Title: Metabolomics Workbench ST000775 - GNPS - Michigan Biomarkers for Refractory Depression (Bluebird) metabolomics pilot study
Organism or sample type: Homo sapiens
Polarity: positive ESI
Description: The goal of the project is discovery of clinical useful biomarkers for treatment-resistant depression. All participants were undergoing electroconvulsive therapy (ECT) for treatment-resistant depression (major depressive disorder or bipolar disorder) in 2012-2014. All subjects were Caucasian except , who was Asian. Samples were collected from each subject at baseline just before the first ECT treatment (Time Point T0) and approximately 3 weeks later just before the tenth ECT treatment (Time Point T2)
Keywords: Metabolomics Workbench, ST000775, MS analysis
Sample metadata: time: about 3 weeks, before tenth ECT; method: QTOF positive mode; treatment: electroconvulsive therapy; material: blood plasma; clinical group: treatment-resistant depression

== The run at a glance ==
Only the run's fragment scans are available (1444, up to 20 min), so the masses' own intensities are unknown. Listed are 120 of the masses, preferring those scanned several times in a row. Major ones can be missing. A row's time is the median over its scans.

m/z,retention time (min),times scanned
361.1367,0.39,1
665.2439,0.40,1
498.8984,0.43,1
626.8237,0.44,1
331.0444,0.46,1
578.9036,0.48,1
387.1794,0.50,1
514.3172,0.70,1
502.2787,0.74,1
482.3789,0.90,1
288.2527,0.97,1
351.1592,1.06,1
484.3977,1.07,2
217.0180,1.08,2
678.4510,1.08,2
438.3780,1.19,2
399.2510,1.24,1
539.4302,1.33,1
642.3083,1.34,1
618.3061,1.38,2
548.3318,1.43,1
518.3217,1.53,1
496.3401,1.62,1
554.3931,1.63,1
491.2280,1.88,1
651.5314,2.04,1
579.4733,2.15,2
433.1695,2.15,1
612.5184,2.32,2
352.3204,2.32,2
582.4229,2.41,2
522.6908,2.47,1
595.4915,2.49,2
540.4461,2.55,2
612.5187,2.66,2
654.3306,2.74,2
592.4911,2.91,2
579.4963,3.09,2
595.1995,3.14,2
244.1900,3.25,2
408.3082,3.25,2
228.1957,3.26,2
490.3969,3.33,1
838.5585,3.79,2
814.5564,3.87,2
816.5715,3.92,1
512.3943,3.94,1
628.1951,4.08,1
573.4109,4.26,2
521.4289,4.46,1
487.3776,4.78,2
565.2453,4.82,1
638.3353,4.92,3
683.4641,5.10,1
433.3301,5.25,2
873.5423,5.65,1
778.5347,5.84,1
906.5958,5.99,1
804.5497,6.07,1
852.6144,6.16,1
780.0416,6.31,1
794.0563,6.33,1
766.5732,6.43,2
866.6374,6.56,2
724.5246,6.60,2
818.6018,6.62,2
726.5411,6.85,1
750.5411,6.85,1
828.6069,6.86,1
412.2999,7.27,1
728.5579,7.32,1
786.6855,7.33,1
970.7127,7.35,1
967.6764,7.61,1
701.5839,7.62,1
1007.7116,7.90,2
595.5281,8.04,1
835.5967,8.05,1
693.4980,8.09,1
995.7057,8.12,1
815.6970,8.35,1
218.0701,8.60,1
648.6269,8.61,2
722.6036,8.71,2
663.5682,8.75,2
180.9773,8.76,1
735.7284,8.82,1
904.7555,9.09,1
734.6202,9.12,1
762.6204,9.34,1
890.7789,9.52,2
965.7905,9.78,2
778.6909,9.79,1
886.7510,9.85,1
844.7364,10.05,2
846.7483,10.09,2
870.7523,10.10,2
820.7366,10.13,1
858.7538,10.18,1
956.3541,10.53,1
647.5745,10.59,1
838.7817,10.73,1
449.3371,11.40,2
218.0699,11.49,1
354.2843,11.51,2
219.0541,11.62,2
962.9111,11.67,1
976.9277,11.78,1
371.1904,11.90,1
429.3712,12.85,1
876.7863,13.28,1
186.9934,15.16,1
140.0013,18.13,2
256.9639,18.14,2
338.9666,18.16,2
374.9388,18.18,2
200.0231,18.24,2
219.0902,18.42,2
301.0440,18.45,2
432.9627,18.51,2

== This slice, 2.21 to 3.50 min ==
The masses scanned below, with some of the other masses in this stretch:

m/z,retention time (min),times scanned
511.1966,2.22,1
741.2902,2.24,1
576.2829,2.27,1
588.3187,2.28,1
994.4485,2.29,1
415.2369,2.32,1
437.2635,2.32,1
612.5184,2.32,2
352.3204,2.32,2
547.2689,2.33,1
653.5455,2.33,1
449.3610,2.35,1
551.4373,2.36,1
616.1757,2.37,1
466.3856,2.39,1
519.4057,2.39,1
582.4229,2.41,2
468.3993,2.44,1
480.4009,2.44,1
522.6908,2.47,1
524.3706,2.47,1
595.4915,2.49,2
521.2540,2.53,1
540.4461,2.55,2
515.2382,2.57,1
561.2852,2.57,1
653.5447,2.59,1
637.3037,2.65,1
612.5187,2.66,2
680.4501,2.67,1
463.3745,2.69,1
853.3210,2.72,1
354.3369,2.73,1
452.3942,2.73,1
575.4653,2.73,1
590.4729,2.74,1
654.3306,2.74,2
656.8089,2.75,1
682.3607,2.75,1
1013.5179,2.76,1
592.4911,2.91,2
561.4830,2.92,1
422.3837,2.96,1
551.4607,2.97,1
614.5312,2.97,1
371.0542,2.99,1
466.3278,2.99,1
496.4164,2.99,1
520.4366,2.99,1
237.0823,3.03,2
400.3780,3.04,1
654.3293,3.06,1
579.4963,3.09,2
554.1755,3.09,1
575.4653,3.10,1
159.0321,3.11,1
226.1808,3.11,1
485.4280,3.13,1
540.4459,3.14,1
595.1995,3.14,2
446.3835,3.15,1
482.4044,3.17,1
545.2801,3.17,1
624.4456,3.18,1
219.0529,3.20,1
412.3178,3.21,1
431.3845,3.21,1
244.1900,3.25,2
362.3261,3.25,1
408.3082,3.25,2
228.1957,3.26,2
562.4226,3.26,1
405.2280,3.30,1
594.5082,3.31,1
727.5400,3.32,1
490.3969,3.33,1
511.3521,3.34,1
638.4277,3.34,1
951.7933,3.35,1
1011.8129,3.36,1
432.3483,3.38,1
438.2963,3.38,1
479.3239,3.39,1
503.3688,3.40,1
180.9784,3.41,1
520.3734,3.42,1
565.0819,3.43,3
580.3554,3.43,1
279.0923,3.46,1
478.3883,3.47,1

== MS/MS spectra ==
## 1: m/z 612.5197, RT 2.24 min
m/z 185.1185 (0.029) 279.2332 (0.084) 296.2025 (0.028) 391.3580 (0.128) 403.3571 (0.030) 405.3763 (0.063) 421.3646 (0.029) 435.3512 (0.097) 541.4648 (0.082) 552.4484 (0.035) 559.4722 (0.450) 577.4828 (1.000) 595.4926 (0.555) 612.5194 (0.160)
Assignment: Ion C36H70NO6+, likely [M+NH4]+ of C36H66O6; structure open. (p = 0.86).
Peaks: 279.2332 C18H31O2+; 391.3580 C26H47O2+; 405.3763 C27H49O2+; 541.4648 C36H61O3+; 559.4722 C36H63O4+ (2 H2O + NH3 lost); 577.4828 C36H65O5+ (H2O + NH3 lost); 595.4926 C36H67O6+ (NH3 lost); 612.5194 C36H70NO6+ precursor

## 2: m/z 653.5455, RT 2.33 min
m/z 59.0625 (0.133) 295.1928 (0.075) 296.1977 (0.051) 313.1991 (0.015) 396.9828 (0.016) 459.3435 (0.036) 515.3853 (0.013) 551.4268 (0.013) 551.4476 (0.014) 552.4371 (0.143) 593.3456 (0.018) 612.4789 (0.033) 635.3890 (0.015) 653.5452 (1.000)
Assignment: Ion formula C38H73N2O6+; adduct and structure open. Another ion of the same compound would help confirm this. (p = 0.91).
Peaks: 295.1928 C17H27O4+; 296.1977 C17H28O4+•; 459.3435 C24H47N2O6+; 552.4371 C33H60O6+•; 653.5452 C38H73N2O6+ precursor

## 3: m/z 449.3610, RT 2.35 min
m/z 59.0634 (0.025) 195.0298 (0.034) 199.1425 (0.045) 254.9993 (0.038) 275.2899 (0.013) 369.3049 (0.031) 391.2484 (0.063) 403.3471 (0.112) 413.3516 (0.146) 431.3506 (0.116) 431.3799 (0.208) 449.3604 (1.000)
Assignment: Ion formula probably C28H49O4+. A better scan would help confirm this.

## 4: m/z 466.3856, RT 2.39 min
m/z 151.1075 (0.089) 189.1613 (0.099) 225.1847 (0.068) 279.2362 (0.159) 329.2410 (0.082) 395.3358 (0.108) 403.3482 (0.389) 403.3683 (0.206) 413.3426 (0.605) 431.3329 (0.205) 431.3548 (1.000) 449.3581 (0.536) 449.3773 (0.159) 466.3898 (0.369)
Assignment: Ion formula probably C28H52NO4+. A better scan would help confirm this. (p = 0.82).
Candidates for C28H48O4 [M+NH4]+, with the chance of each: CC(C)CCCC(C)C1CCC2C(CC(=O)O)C(C3(C)CCC(O)CC3=O)CCC2(C)C1, p=0.17; something else, p=0.83
Peaks: 225.1847 C14H25O2+; 403.3482 C26H45NO2+•; 413.3426 C28H45O2+ (2 H2O + NH3 lost); 431.3548 C28H47O3+ (H2O + NH3 lost); 466.3898 C28H52NO4+ precursor

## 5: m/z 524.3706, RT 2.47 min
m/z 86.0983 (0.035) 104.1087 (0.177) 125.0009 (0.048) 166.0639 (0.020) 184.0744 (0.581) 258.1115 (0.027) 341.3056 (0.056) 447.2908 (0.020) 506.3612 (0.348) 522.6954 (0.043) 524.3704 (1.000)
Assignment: Lipid: LPC 18:0 (C26H54NO7P, [M+H]+).
Peaks: 125.0009 C2H6O4P+; 184.0744 C5H15NO4P+; 341.3056 C21H41O3+; 506.3612 C26H53NO6P+ (H2O lost); 524.3704 C26H55NO7P+ precursor

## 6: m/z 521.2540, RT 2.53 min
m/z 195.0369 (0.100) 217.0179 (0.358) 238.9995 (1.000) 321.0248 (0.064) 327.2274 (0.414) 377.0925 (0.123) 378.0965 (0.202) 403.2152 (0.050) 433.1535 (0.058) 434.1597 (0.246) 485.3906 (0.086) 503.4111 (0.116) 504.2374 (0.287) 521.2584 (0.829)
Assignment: Ranked ion formulas (unconfirmed): C27H38KN4O4+ 0.35.

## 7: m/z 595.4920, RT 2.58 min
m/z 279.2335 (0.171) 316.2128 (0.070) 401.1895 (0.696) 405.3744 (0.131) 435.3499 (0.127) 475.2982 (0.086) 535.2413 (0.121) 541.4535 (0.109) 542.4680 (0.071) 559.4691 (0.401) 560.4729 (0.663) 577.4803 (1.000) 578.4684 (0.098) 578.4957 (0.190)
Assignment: Ion C36H67O6+, likely [M+H]+ of C36H66O6; structure open.

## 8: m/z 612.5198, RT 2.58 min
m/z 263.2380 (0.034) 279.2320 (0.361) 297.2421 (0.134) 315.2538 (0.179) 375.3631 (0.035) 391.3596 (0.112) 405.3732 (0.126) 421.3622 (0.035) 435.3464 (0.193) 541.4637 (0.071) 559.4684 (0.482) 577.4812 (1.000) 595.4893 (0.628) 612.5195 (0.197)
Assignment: Ion C36H70NO6+, likely [M+NH4]+ of C36H66O6; structure open. (p = 0.86).
Peaks: 279.2320 C18H31O2+; 297.2421 C18H33O3+; 315.2538 C18H35O4+; 391.3596 C26H47O2+; 405.3732 C27H49O2+; 541.4637 C36H61O3+; 577.4812 C36H65O5+ (H2O + NH3 lost); 612.5195 C36H70NO6+ precursor

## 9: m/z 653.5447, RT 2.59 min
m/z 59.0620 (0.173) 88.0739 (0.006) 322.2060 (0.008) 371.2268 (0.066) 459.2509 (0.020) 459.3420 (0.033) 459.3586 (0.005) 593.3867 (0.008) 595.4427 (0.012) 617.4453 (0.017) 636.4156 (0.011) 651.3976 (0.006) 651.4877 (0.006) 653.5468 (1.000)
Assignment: Ion formula C38H73N2O6+; adduct and structure open. Another ion of the same compound would help confirm this.

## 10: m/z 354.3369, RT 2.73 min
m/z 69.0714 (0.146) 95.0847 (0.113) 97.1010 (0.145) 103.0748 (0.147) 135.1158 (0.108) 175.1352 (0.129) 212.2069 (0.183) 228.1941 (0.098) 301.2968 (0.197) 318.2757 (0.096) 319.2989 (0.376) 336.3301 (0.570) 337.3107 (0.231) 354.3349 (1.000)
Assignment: Ion C22H44NO2+, likely [M+H]+ of C22H43NO2; structure open.

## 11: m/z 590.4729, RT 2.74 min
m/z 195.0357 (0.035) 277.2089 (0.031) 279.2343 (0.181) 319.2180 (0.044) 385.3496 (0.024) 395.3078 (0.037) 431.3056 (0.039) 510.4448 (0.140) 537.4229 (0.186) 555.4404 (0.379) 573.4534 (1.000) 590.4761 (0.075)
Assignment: Ion formula probably C36H64NO5+. (p = 0.77).
Peaks: 279.2343 C18H31O2+; 510.4448 C35H58O2+•; 555.4404 C36H59O4+ (H2O + NH3 lost); 573.4534 C36H61O5+ (NH3 lost); 590.4761 C36H64NO5+ precursor

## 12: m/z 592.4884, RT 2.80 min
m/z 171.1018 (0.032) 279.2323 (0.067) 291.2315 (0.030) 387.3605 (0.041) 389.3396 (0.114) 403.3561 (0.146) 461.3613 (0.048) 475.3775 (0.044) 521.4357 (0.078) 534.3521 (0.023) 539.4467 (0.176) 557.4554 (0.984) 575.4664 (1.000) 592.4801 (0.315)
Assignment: Ion C36H66NO5+, likely [M+NH4]+ of C36H62O5; structure open. (p = 0.93).
Peaks: 279.2323 C18H31O2+; 387.3605 C27H47O+; 403.3561 C27H47O2+; 461.3613 C29H49O4+; 475.3775 C30H51O4+; 521.4357 C36H57O2+; 539.4467 C36H59O3+ (2 H2O + NH3 lost); 557.4554 C36H61O4+ (H2O + NH3 lost); 575.4664 C36H63O5+ (NH3 lost)

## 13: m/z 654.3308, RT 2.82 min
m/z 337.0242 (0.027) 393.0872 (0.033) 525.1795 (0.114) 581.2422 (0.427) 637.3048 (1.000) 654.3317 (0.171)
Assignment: Ion formula probably C33H54NO8P2+. (p = 0.51).
Candidates for C33H50O8P2 [M+NH4]+, with the chance of each: CC(C)(C)c1ccc(OP2(=O)OCC3(CO2)COP(=O)(Oc2ccc(C(C)(C)C)cc2C(C)(C)C)OC3)c(C(C)(C)C)c1, p=0.38; something else, p=0.62
Peaks: 525.1795 C25H35O8P2+; 581.2422 C29H43O8P2+ (C4H11N lost); 637.3048 C33H51O8P2+ (NH3 lost); 654.3317 C33H54NO8P2+ precursor

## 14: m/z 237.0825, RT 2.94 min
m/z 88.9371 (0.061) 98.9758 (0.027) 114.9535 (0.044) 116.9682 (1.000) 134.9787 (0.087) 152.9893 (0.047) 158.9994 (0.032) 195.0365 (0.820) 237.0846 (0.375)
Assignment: Likely inorganic or metal-containing ion. (p = 0.93)

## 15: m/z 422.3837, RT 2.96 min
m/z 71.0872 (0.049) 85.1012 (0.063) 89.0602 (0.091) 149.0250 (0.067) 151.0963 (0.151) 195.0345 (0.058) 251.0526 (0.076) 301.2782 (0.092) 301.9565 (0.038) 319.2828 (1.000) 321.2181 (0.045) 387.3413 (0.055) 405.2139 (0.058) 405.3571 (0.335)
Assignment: Precursor loses NH3 to 405.3571. Low-mass fragments fit 89.0602 C4H9O2+, 85.1012 C6H13+.

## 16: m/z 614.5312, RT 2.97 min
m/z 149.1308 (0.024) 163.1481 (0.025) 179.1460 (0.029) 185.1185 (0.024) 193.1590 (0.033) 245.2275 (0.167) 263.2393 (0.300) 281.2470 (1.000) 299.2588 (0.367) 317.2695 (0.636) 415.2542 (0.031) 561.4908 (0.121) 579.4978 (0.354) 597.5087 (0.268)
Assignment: Ion C36H72NO6+, likely [M+NH4]+ of C36H68O6; structure open. (p = 0.91).
Peaks: 245.2275 C18H29+; 263.2393 C18H31O+; 281.2470 C18H33O2+; 299.2588 C18H35O3+; 317.2695 C18H37O4+; 561.4908 C36H65O4+ (2 H2O + NH3 lost); 579.4978 C36H67O5+ (H2O + NH3 lost); 597.5087 C36H69O6+ (NH3 lost)

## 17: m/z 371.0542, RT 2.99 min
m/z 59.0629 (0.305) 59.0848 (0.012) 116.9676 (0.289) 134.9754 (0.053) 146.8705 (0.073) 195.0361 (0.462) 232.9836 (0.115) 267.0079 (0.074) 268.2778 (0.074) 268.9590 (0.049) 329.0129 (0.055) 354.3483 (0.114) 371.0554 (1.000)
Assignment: Likely metal adduct ion. A better scan would help confirm this. (p = 0.73)

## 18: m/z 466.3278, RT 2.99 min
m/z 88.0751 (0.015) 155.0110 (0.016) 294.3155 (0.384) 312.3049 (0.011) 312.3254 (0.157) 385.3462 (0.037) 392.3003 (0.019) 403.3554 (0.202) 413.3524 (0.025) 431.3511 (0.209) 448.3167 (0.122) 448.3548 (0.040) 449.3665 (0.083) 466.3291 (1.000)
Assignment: Likely the lipid LPE O-18:1 (C23H48NO6P, [M+H]+). (p = 0.87).
Peaks: 155.0110 C3H8O5P+; 294.3155 C20H40N+; 312.3254 C20H42NO+; 448.3167 C23H47NO5P+ (H2O lost); 466.3291 C23H49NO6P+ precursor

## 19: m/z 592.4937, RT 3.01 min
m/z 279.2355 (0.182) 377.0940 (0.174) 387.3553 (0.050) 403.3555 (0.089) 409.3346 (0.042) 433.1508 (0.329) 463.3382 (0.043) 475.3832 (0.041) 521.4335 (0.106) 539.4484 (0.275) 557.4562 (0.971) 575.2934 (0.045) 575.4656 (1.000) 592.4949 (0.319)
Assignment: Ion C36H66NO5+, likely [M+NH4]+ of C36H62O5; structure open. (p = 0.83).
Peaks: 403.3555 C27H47O2+; 409.3346 C25H45O4+; 521.4335 C36H57O2+; 539.4484 C36H59O3+ (2 H2O + NH3 lost); 557.4562 C36H61O4+ (H2O + NH3 lost); 575.4656 C36H63O5+ (NH3 lost); 592.4949 C36H66NO5+ precursor

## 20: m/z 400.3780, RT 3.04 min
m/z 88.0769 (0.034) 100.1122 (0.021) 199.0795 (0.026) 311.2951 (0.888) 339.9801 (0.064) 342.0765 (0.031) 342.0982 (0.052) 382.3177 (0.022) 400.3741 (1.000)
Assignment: Ranked ion formulas (unconfirmed): C24H50NO3+ 0.56. The first would be C24H49NO3 as [M+H]+.

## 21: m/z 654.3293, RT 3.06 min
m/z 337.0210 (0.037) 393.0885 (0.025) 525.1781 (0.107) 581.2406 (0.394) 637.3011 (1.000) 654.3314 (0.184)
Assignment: Ion formula probably C33H54NO8P2+.

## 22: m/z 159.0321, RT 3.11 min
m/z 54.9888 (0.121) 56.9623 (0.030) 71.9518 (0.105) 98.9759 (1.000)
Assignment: Likely inorganic or metal-containing ion. (p = 0.80)

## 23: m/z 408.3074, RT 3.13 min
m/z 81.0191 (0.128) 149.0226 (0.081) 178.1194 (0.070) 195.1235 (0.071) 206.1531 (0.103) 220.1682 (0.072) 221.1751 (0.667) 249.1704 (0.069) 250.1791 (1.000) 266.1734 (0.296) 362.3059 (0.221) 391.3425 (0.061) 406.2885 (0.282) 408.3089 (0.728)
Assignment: Ranked ion formulas (unconfirmed): C24H42NO4+ 0.14.

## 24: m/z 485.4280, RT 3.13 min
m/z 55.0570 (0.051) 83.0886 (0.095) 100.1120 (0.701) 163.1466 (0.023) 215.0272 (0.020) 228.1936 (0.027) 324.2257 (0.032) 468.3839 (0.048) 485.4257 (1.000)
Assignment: Low-mass fragments fit 100.1120 C6H14N+. Ranked ion formulas (unconfirmed): C28H57N2O4+ 0.13.

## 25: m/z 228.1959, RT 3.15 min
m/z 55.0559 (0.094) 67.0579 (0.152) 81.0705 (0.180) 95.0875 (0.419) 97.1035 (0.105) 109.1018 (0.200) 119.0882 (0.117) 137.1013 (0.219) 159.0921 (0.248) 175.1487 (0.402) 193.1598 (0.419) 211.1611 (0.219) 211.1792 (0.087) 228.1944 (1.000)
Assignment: Precursor loses H2O + NH3 to 193.1598. Low-mass fragments fit 109.1018 C8H13+, 81.0705 C6H9+.

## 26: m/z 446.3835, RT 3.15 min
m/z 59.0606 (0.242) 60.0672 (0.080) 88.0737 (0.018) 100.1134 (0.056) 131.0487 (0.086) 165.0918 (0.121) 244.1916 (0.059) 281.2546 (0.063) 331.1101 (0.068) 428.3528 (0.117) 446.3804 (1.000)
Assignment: Low-mass fragments fit 100.1134 C6H14N+, 59.0606 C2H7N2+.

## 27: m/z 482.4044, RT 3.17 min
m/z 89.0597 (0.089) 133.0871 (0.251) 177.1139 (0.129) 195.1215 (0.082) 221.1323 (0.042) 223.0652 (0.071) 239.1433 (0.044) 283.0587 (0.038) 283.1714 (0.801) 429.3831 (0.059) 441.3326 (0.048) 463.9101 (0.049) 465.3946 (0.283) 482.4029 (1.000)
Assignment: Ion formula C25H56NO7+; adduct and structure open. A better scan would help confirm this.

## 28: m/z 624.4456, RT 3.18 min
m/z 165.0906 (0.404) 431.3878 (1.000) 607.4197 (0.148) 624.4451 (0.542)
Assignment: Ion C35H62NO8+, likely [M+NH4]+ of C35H58O8; structure open. (p = 1.00). Class: Prenol lipids.
Candidates for C35H58O8 [M+NH4]+, with the chance of each: Cc1c(C)c2c(c(C)c1OC1OC(C(=O)O)C(O)C(O)C1O)CCC(C)(CCCC(C)CCCC(C)CCCC(C)C)O2 (in silico), p=0.23; something else, p=0.77
Peaks: 165.0906 C10H13O2+; 431.3878 C29H51O2+; 607.4197 C35H59O8+ (NH3 lost); 624.4451 C35H62NO8+ precursor

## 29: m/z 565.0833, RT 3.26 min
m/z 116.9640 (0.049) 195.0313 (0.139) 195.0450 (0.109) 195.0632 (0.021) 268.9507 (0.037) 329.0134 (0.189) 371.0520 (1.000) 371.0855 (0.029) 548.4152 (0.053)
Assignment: Ranked ion formulas (unconfirmed): C19H28NaO14P2+ 0.14.

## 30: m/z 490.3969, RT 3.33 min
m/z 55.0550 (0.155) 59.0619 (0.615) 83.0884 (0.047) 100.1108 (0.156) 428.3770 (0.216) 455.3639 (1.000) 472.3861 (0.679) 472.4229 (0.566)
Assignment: Precursor loses H2O + NH3 to 455.3639. Low-mass fragments fit 55.0550 C4H7+.

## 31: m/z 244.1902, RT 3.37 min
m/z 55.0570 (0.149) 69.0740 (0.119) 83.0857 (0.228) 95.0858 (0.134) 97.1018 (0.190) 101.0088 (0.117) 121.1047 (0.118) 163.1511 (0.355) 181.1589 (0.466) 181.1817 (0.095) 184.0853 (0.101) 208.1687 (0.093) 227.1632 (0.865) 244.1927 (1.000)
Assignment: Ion formula C13H26NO3+; adduct and structure open. Another ion of the same compound would help confirm this. (p = 0.96).
Peaks: 83.0857 C6H11+; 95.0858 C7H11+; 97.1018 C7H13+; 181.1589 C12H21O+ (CH5NO2 lost); 208.1687 C13H22NO+ (2 H2O lost); 227.1632 C13H23O3+ (NH3 lost); 244.1927 C13H26NO3+ precursor

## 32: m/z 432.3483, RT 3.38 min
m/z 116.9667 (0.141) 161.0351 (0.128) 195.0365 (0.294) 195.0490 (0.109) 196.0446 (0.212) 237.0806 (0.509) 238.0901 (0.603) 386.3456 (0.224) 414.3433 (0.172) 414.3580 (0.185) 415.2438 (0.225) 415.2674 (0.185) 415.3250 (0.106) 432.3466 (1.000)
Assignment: Precursor loses NH3 to 415.3250, CH2O2 to 386.3456.

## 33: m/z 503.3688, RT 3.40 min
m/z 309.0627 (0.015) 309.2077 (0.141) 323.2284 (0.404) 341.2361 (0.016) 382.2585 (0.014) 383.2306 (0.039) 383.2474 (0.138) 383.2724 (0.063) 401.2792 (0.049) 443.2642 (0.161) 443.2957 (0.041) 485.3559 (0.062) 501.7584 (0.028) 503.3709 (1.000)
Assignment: Ion formula C29H52NaO5+; adduct and structure open. Another ion of the same compound would help confirm this.

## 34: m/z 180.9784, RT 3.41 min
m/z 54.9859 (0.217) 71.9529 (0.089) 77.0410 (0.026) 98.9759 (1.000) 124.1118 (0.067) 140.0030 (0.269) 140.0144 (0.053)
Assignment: Likely inorganic or metal-containing ion. (p = 0.80)

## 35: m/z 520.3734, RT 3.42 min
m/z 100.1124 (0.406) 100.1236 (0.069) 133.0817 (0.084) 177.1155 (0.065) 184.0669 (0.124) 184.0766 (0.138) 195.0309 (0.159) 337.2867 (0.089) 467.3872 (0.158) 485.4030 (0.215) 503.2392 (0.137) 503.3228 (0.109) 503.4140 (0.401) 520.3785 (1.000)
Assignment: Low-mass fragments fit 100.1124 C6H14N+.

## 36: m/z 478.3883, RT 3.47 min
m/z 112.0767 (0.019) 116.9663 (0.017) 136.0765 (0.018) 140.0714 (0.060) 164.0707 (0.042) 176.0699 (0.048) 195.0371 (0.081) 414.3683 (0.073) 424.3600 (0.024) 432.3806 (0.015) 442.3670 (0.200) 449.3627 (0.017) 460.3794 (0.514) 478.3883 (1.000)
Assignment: Ion formula C29H52NO4+; adduct and structure open. (p = 0.99).
Peaks: 140.0714 C7H10NO2+; 164.0707 C9H10NO2+; 176.0699 C10H10NO2+; 424.3600 C29H46NO+ (3 H2O lost); 442.3670 C29H48NO2+ (2 H2O lost); 460.3794 C29H50NO3+ (H2O lost); 478.3883 C29H52NO4+ precursor

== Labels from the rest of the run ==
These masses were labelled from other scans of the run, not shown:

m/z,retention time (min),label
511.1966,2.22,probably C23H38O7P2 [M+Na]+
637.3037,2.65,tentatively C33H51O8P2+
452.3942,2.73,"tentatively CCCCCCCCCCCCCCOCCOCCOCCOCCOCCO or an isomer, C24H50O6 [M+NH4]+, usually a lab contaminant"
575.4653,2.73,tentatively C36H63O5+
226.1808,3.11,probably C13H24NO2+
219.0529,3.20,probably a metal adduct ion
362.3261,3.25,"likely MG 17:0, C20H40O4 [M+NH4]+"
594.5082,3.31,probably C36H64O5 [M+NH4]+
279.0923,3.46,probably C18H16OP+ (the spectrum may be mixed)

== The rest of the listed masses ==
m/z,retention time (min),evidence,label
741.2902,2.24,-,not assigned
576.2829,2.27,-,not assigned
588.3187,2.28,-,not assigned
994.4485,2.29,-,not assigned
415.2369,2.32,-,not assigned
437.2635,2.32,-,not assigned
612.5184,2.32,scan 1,probably C36H66O6 [M+NH4]+
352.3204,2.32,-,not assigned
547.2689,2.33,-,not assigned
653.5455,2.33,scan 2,probably C38H73N2O6+
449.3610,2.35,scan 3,tentatively C28H49O4+
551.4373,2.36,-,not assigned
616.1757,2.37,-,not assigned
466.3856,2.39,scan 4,tentatively C28H52NO4+
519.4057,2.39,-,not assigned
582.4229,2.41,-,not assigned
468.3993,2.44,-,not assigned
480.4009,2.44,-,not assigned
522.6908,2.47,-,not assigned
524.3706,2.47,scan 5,"LPC 18:0, C26H54NO7P [M+H]+"
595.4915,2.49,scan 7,probably C36H66O6 [M+H]+
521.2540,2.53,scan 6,not assigned
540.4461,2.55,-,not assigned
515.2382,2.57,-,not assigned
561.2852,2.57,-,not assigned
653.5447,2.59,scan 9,probably C38H73N2O6+
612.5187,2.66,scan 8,probably C36H66O6 [M+NH4]+
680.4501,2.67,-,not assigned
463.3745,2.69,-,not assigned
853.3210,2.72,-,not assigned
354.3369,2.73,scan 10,probably C22H43NO2 [M+H]+
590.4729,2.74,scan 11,tentatively C36H64NO5+
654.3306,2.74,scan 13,tentatively C33H54NO8P2+
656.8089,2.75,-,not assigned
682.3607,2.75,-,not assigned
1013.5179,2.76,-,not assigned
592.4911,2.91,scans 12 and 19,probably C36H62O5 [M+NH4]+
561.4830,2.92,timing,probably [M+H-2H2O]+ of the molecule that gives 614.5312 (C36H68O6)
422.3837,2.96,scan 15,not assigned
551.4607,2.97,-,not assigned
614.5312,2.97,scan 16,probably C36H68O6 [M+NH4]+
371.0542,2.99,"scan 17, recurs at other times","probably a metal adduct ion (perhaps background, or a peak's tail)"
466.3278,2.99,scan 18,"likely LPE O-18:1, C23H48NO6P [M+H]+"
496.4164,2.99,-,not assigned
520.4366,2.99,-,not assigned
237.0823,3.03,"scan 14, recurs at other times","probably an inorganic or metal-containing ion (perhaps background, or a peak's tail)"
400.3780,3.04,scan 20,not assigned
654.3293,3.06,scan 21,tentatively C33H54NO8P2+
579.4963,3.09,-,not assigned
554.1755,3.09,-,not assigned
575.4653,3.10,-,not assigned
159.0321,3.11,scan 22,probably an inorganic or metal-containing ion
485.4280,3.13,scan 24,not assigned
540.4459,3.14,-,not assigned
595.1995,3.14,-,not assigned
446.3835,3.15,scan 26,not assigned
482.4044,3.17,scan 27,probably C25H56NO7+
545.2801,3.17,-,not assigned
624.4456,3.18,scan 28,probably C35H58O8 [M+NH4]+
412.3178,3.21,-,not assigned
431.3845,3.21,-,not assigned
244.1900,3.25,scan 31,probably C13H26NO3+
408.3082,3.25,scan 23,not assigned
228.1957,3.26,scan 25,not assigned
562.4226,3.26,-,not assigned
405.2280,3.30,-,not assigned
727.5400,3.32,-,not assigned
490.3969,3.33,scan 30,not assigned
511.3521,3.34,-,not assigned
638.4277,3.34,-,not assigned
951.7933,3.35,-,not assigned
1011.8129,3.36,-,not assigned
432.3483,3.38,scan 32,not assigned
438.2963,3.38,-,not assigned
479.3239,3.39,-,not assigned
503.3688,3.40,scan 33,probably C29H52NaO5+
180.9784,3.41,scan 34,probably an inorganic or metal-containing ion
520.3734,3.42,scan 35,not assigned
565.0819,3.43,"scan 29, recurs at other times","not assigned (perhaps background, or a peak's tail)"
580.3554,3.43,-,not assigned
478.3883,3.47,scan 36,C29H52NO4+

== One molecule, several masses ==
- At 2.97 min, 2 masses probably come from one molecule, C36H68O6: 614.5312 [M+NH4]+ and 561.4830 [M+H-2H2O]+.